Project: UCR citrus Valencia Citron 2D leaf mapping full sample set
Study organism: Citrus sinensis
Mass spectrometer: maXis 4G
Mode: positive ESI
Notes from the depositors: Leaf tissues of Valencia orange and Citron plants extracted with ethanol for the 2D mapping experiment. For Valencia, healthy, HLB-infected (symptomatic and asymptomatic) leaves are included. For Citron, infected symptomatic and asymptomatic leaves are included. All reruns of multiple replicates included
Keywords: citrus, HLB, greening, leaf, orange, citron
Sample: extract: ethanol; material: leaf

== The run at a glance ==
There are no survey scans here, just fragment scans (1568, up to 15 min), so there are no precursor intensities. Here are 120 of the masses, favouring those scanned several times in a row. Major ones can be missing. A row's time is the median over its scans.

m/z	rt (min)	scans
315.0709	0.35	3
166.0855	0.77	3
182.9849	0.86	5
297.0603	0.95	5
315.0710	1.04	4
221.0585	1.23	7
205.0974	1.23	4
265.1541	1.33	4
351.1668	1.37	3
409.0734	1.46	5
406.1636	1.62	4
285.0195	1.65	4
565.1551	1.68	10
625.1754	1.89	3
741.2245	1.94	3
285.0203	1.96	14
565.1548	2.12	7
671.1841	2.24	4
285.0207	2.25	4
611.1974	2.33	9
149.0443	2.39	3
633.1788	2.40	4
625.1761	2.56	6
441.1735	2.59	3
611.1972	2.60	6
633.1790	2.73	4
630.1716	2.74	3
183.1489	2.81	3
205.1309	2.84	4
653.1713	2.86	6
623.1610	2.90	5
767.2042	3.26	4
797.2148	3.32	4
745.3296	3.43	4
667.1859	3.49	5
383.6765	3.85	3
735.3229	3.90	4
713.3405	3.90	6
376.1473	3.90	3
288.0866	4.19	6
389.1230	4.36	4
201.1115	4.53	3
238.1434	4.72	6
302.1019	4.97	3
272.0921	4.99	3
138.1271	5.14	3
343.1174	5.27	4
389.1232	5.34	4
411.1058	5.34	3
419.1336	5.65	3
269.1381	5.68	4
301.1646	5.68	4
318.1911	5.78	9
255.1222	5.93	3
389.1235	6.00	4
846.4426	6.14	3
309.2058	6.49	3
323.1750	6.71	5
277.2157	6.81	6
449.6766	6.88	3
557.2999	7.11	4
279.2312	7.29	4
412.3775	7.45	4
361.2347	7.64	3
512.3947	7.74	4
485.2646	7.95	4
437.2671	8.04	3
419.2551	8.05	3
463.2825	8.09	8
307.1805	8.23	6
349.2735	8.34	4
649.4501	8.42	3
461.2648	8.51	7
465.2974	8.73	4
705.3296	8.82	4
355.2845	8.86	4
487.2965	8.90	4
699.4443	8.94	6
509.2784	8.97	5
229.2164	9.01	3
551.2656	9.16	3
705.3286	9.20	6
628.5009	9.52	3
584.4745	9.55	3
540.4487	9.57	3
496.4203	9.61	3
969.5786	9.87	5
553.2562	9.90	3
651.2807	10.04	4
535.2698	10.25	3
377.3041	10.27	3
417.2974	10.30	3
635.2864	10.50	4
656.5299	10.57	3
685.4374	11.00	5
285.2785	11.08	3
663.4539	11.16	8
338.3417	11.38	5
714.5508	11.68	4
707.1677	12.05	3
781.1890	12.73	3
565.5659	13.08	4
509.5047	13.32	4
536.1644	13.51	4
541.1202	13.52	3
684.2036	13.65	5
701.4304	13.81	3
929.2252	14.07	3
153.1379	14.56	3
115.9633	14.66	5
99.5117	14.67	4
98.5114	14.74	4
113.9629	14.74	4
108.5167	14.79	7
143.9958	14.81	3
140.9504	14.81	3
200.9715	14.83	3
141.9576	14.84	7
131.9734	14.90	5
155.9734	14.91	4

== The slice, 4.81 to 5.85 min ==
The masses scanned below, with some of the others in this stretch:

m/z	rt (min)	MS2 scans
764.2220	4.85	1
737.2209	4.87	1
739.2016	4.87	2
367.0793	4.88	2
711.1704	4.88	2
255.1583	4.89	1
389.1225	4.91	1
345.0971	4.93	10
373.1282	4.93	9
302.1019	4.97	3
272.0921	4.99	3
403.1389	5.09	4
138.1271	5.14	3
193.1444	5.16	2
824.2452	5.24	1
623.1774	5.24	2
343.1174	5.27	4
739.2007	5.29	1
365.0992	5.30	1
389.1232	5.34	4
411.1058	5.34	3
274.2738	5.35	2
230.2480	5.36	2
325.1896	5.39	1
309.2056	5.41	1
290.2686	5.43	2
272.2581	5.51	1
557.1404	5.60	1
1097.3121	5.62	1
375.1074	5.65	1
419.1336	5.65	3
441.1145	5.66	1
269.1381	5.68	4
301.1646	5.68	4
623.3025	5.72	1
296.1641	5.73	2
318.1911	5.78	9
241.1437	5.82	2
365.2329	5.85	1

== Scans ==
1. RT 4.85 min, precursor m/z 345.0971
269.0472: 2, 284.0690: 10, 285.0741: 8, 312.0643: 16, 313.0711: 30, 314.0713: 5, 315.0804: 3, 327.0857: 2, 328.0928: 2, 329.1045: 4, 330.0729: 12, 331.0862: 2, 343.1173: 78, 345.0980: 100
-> Ion formula C18H17O7+; adduct and structure open.

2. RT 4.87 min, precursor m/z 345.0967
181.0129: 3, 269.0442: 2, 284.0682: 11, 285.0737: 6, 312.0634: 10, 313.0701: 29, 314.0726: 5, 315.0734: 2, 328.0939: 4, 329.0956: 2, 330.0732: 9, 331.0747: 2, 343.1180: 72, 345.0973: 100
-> Ion formula C18H17O7+; adduct and structure open.

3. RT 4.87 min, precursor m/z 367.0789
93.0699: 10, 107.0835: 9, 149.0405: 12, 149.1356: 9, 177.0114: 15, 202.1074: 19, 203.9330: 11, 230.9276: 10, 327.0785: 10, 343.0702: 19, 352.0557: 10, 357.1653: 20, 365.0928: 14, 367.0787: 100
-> Tentative composition C18H16NaO7+. A better scan would help confirm this. Some main peaks are unassigned, so the spectrum may be mixed.

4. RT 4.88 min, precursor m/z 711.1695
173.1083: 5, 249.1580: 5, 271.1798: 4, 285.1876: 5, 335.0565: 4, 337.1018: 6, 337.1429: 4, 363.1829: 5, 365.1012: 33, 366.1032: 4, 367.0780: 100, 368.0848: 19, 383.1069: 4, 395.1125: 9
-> [2M+Na]+ of C18H16O7; best candidate, uncertain: Eupatorin, COc1ccc(-c2cc(=O)c3c(O)c(OC)c(OC)cc3o2)cc1O. Estimated probability 0.56. Class: Flavonoids. Another ion of the same compound would help confirm this.

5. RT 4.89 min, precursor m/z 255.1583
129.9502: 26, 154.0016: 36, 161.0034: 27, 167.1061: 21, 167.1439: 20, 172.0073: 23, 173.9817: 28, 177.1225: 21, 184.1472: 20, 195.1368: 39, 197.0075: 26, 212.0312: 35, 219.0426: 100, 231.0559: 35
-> Tentative composition C14H23O4+. This spectrum alone may not be enough to confirm it. Some main peaks are unassigned, so the spectrum may be mixed.

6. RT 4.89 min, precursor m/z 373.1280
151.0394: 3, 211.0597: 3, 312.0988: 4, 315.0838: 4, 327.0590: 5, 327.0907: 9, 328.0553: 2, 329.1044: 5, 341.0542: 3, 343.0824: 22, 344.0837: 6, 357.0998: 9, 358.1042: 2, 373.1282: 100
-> C20H21O7+; most likely C20H20O7 as [M+H]+. No structure assigned.

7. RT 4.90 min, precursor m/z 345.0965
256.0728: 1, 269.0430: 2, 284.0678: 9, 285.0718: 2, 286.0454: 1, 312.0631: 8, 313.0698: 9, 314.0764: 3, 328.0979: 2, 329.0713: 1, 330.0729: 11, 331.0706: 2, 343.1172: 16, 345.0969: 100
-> Comes out with scan 4, and the two masses fit one molecule, C18H16O7, as [2M+Na]+ there and [M+H]+ here. The ion is then C18H17O7+.
Peak assignments: 269.0430: C15H9O5+ loss of C3H8O2 | 313.0698: C17H13O6+ loss of CH4O | 345.0969: C18H17O7+ precursor

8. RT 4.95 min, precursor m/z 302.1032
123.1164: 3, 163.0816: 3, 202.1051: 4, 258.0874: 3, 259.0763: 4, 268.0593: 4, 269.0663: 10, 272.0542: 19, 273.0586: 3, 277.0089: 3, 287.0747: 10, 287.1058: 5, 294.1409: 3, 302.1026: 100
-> Ion formula C16H16NO5+; adduct and structure open. A better scan would help confirm this.

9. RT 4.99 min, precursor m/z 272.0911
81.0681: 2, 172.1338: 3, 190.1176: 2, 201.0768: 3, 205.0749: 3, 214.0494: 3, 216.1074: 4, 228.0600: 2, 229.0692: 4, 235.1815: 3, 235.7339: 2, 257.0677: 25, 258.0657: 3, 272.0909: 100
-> Tentative composition C15H14NO4+. Estimated probability 0.57.
Peak assignments: 214.0494: C12H8NO3+ loss of C3H6O | 272.0909: C15H14NO4+ precursor

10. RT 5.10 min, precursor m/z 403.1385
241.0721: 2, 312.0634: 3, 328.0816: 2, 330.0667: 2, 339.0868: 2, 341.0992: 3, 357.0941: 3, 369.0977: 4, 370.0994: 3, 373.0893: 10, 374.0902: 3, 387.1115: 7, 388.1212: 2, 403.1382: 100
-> C21H23O8+; most likely C21H22O8 as [M+H]+. No structure assigned.

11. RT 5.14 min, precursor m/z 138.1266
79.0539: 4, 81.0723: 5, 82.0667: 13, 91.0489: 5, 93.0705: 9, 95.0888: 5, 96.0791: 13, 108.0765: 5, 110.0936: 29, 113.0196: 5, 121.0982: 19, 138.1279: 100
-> Ion formula C9H16N+; adduct and structure open. A better scan would help confirm this.

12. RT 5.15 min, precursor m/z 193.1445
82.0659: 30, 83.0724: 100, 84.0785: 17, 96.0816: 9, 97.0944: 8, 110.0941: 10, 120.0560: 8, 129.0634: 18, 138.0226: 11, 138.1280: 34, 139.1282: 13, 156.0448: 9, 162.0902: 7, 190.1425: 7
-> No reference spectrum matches. Ranked ion formulas (unconfirmed): C10H17N4+, score 0.18. By mass alone: 138.1280 C9H16N+, 96.0816 C6H10N+, 82.0659 C5H8N+.

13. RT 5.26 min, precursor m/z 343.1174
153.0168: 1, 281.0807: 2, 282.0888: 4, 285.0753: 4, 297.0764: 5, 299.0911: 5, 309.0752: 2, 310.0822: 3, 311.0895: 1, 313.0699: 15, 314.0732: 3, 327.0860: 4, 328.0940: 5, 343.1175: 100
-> Neutral formula C19H18O6 ([M+H]+); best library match Scutellarein tetramethyl ether, SMILES c1cc(OC)ccc1-c1cc(=O)c2c(OC)c(OC)c(OC)cc2o1. Compound class: Phenylpropanoids and polyketides / Flavonoids.
Peak assignments: 153.0168: C7H5O4+ loss of C12H14O2 | 281.0807: C17H13O4+ loss of C2H6O2 | 285.0753: C16H13O5+ loss of C3H6O | 297.0764: C17H13O5+ loss of C2H6O | 299.0911: C17H15O5+ loss of C2H4O | 309.0752: C18H13O5+ | 311.0895: C18H15O5+ loss of CH4O | 313.0699: C17H13O6+ loss of C2H6 | 327.0860: C18H15O6+ loss of CH4 | 343.1175: C19H19O6+ precursor

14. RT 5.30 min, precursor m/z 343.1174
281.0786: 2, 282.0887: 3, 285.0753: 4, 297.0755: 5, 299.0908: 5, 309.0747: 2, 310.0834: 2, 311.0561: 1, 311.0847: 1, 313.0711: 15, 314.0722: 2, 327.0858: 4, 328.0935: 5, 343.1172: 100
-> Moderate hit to Scutellarein tetramethyl ether, COc1ccc(-c2cc(=O)c3c(OC)c(OC)c(OC)cc3o2)cc1; C19H18O6 as [M+H]+. The formula is firmer than the structure. The spectrum does not separate it from 7,3',4',5'-tetramethoxyflavone (COc1ccc2c(=O)cc(-c3cc(OC)c(OC)c(OC)c3)oc2c1). Belongs to Phenylpropanoids and polyketides / Flavonoids.
Peak assignments: 281.0786: C17H13O4+ loss of C2H6O2 | 285.0753: C16H13O5+ loss of C3H6O | 297.0755: C17H13O5+ loss of C2H6O | 299.0908: C17H15O5+ loss of C2H4O | 309.0747: C18H13O5+ | 313.0711: C17H13O6+ loss of C2H6 | 327.0858: C18H15O6+ loss of CH4 | 343.1172: C19H19O6+ precursor

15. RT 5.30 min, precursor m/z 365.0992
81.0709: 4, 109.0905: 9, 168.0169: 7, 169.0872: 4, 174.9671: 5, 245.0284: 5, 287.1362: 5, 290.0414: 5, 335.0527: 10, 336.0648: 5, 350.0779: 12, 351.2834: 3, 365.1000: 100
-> Appears at about the same time as scan 13, and the two masses fit one molecule, C19H18O6, as [M+H]+ there and [M+Na]+ here. So this ion is probably C19H18NaO6+.

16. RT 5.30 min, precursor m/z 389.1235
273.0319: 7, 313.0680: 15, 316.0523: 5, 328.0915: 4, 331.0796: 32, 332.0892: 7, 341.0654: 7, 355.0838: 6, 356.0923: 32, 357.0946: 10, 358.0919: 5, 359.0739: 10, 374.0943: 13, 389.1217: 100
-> [M+H]+ of C20H20O8: Artemetin, COc1ccc(-c2oc3cc(OC)c(OC)c(O)c3c(=O)c2OC)cc1OC, or an isomer much like it. Estimated probability 0.93. Class: Flavonoids.
Peak assignments: 313.0680: C17H13O6+ loss of C3H8O2 | 331.0796: C17H15O7+ loss of C3H6O | 341.0654: C18H13O7+ | 359.0739: C18H15O8+ loss of C2H6 | 389.1217: C20H21O8+ precursor
Candidates for C20H20O8 [M+H]+, with the chance of each: Artemetin, COc1ccc(-c2oc3cc(OC)c(OC)c(O)c3c(=O)c2OC)cc1OC (0.21) | none of these (0.79)

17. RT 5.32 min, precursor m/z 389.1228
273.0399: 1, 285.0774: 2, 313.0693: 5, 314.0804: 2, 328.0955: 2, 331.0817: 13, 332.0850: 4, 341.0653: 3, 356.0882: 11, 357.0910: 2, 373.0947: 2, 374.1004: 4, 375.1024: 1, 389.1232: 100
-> [M+H]+ of C20H20O8: Artemetin, COc1ccc(-c2oc3cc(OC)c(OC)c(O)c3c(=O)c2OC)cc1OC, or an isomer much like it. Estimated probability 0.96. Class: Flavonoids.
Peak assignments: 273.0399: C14H9O6+ loss of C6H12O2 | 313.0693: C17H13O6+ loss of C3H8O2 | 331.0817: C17H15O7+ loss of C3H6O | 341.0653: C18H13O7+ | 389.1232: C20H21O8+ precursor
Candidates for C20H20O8 [M+H]+, with the chance of each: Artemetin, COc1ccc(-c2oc3cc(OC)c(OC)c(O)c3c(=O)c2OC)cc1OC (0.21) | none of these (0.79)

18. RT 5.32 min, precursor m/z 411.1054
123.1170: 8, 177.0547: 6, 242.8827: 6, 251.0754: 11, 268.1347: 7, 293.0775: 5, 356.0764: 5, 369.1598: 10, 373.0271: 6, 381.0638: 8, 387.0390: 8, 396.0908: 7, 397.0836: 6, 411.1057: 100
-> Elutes with scan 16, and together they fit one molecule, C20H20O8, as [M+H]+ there and [M+Na]+ here. The ion is then C20H20NaO8+.

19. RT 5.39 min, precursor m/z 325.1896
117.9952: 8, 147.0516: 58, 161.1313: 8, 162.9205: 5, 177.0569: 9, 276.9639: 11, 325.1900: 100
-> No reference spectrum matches. Ranked ion formulas (unconfirmed): C12H29N4O4S+, score 0.20.

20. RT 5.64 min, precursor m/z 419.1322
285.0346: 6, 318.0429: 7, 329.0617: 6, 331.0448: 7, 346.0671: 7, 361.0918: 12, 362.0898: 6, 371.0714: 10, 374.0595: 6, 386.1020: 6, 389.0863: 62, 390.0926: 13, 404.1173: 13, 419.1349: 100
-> C21H23O9+; most likely C21H22O9 as [M+H]+. No structure assigned. Estimated probability 0.93. Class: Flavonoids.
Peak assignments: 331.0448: C16H11O8+ loss of C5H12O | 361.0918: C18H17O8+ loss of C3H6O | 389.0863: C19H17O9+ loss of C2H6 | 419.1349: C21H23O9+ precursor

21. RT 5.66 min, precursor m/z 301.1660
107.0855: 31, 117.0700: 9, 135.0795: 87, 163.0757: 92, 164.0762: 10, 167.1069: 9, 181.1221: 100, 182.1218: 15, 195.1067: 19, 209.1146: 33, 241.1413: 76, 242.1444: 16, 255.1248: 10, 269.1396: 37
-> C15H25O6+; most likely C15H24O6 as [M+H]+. No structure assigned. Estimated probability 0.96.
Peak assignments: 107.0855: C8H11+ loss of C7H14O6 | 117.0700: C9H9+ | 135.0795: C9H11O+ loss of C6H14O5 | 163.0757: C10H11O2+ | 167.1069: C10H15O2+ loss of C5H10O4 | 181.1221: C11H17O2+ loss of C4H8O4 | 241.1413: C13H21O4+ loss of C2H4O2 | 269.1396: C14H21O5+ loss of CH4O

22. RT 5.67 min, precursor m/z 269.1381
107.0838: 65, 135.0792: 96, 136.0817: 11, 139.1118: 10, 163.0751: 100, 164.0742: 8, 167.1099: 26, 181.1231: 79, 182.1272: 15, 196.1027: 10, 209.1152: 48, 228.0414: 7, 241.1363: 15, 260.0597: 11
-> Ion formula C14H21O5+; adduct and structure open. Estimated probability 1.00.
Peak assignments: 107.0838: C8H11+ loss of C6H10O5 | 135.0792: C9H11O+ loss of C5H10O4 | 139.1118: C9H15O+ loss of C5H6O4 | 163.0751: C10H11O2+ loss of C4H10O3 | 181.1231: C11H17O2+ loss of C3H4O3 | 209.1152: C12H17O3+ loss of C2H4O2

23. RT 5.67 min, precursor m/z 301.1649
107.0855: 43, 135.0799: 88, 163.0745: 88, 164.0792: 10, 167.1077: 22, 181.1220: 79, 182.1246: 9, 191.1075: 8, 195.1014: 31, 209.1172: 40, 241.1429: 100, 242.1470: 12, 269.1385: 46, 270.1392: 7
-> C15H25O6+; most likely C15H24O6 as [M+H]+. No structure assigned. Estimated probability 0.97.
Peak assignments: 107.0855: C8H11+ loss of C7H14O6 | 135.0799: C9H11O+ loss of C6H14O5 | 163.0745: C10H11O2+ | 181.1220: C11H17O2+ loss of C4H8O4 | 191.1075: C12H15O2+ | 195.1014: C11H15O3+ loss of C4H10O3 | 209.1172: C12H17O3+ loss of C3H8O3 | 241.1429: C13H21O4+ loss of C2H4O2 | 269.1385: C14H21O5+ loss of CH4O

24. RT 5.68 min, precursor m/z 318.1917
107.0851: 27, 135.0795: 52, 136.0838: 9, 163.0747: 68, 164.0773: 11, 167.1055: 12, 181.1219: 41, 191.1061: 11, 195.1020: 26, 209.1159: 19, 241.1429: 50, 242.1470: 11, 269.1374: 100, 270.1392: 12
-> C15H28NO6+; most likely C15H24O6 as [M+NH4]+. No structure assigned. Estimated probability 0.95.
Peak assignments: 107.0851: C8H11+ | 135.0795: C9H11O+ | 163.0747: C10H11O2+ | 167.1055: C10H15O2+ loss of C5H13NO4 | 181.1219: C11H17O2+ loss of C4H11NO4 | 191.1061: C12H15O2+ | 209.1159: C12H17O3+ | 241.1429: C13H21O4+ loss of C2H7NO2 | 269.1374: C14H21O5+

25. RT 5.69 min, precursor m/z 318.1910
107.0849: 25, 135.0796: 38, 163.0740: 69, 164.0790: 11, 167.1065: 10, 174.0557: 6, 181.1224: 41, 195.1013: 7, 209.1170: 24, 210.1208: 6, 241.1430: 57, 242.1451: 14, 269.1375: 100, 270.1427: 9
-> C15H28NO6+; most likely C15H24O6 as [M+NH4]+. No structure assigned. Estimated probability 0.95.
Peak assignments: 107.0849: C8H11+ | 135.0796: C9H11O+ | 163.0740: C10H11O2+ | 167.1065: C10H15O2+ loss of C5H13NO4 | 174.0557: C10H8NO2+ | 181.1224: C11H17O2+ loss of C4H11NO4 | 209.1170: C12H17O3+ | 241.1430: C13H21O4+ loss of C2H7NO2 | 269.1375: C14H21O5+

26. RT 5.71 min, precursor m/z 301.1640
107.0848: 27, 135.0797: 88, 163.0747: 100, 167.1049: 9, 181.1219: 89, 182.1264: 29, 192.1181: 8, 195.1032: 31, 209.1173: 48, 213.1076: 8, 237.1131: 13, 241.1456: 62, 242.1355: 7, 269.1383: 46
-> C15H25O6+; most likely C15H24O6 as [M+H]+. No structure assigned. Estimated probability 0.95.
Peak assignments: 107.0848: C8H11+ loss of C7H14O6 | 135.0797: C9H11O+ loss of C6H14O5 | 163.0747: C10H11O2+ | 167.1049: C10H15O2+ loss of C5H10O4 | 181.1219: C11H17O2+ loss of C4H8O4 | 209.1173: C12H17O3+ loss of C3H8O3 | 237.1131: C13H17O4+ | 269.1383: C14H21O5+ loss of CH4O

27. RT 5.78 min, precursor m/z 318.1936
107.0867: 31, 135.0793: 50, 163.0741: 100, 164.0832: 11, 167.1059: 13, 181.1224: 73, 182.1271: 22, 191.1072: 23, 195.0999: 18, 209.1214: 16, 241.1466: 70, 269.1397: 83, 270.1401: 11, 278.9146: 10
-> C15H28NO6+; most likely C15H24O6 as [M+NH4]+. No structure assigned. Estimated probability 0.92.
Peak assignments: 135.0793: C9H11O+ | 163.0741: C10H11O2+ | 167.1059: C10H15O2+ loss of C5H13NO4 | 181.1224: C11H17O2+ loss of C4H11NO4 | 191.1072: C12H15O2+ | 269.1397: C14H21O5+

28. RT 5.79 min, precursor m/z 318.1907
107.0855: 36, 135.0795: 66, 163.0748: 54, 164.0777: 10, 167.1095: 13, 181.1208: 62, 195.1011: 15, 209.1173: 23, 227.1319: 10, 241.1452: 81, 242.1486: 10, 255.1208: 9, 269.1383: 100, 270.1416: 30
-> C15H28NO6+; most likely C15H24O6 as [M+NH4]+. No structure assigned. Estimated probability 0.95.
Peak assignments: 107.0855: C8H11+ | 135.0795: C9H11O+ | 163.0748: C10H11O2+ | 181.1208: C11H17O2+ loss of C4H11NO4 | 209.1173: C12H17O3+ | 255.1208: C13H19O5+ | 269.1383: C14H21O5+

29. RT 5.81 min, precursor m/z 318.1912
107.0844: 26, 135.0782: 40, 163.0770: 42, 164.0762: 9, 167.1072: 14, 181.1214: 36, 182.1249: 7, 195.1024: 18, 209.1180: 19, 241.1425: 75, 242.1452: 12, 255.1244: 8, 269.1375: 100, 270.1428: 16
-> C15H28NO6+; most likely C15H24O6 as [M+NH4]+. No structure assigned. Estimated probability 0.94.
Peak assignments: 107.0844: C8H11+ | 167.1072: C10H15O2+ loss of C5H13NO4 | 181.1214: C11H17O2+ loss of C4H11NO4 | 209.1180: C12H17O3+ | 241.1425: C13H21O4+ loss of C2H7NO2 | 269.1375: C14H21O5+

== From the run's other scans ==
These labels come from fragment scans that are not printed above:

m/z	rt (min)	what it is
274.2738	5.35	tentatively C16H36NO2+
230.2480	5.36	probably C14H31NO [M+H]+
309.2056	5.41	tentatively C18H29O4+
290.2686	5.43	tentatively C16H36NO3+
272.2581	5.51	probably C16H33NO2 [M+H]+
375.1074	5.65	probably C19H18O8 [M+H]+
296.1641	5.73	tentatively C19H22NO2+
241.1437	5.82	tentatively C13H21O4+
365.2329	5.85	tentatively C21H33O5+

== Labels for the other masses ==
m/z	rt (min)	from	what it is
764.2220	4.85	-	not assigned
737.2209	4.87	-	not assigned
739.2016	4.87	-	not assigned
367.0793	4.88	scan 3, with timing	probably [M+Na]+ of the molecule that gives 711.1704 (tentatively Eupatorin)
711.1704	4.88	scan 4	tentatively Eupatorin, C18H16O7 [2M+Na]+
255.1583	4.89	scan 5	tentatively C14H23O4+ (the spectrum may be mixed)
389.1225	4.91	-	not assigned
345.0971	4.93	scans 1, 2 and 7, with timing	probably [M+H]+ of the molecule that gives 711.1704 (tentatively Eupatorin)
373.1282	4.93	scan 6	probably C20H20O7 [M+H]+
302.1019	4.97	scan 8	probably C16H16NO5+
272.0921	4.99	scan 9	tentatively C15H14NO4+
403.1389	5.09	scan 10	probably C21H22O8 [M+H]+
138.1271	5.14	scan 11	probably C9H16N+
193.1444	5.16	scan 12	not assigned
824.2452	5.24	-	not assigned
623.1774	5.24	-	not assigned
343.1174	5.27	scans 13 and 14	putatively Scutellarein tetramethyl ether, C19H18O6 [M+H]+
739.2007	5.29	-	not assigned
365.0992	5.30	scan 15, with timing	probably [M+Na]+ of the molecule that gives 343.1174 (putatively Scutellarein tetramethyl ether)
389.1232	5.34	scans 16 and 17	Artemetin or an isomer, C20H20O8 [M+H]+
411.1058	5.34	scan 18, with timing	probably [M+Na]+ of the molecule that gives 389.1232 (Artemetin or an isomer)
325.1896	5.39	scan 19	not assigned
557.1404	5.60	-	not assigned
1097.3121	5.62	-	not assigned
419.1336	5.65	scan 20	probably C21H22O9 [M+H]+
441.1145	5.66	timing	probably [M+Na]+ of the molecule that gives 419.1336 (C21H22O9)
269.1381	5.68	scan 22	C14H21O5+
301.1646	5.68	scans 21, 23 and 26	probably C15H24O6 [M+H]+
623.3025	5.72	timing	probably [2M+Na]+ of the molecule that gives 301.1646 (C15H24O6)
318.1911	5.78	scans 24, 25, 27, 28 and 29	probably C15H24O6 [M+NH4]+

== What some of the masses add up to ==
- At 4.88 min, 3 masses probably come from one molecule, tentatively Eupatorin (C18H16O7): 711.1704 [2M+Na]+, 345.0971 [M+H]+ and 367.0793 [M+Na]+.
- At 5.27 min, 2 masses probably come from one molecule, putatively Scutellarein tetramethyl ether (C19H18O6): 343.1174 [M+H]+ and 365.0992 [M+Na]+.
- At 5.34 min, 2 masses probably come from one molecule, Artemetin or an isomer (C20H20O8): 389.1232 [M+H]+ and 411.1058 [M+Na]+.
- At 5.65 min, 2 masses probably come from one molecule, C21H22O9: 419.1336 [M+H]+ and 441.1145 [M+Na]+.
- At 5.68 min, 2 masses probably come from one molecule, C15H24O6: 301.1646 [M+H]+ and 623.3025 [2M+Na]+.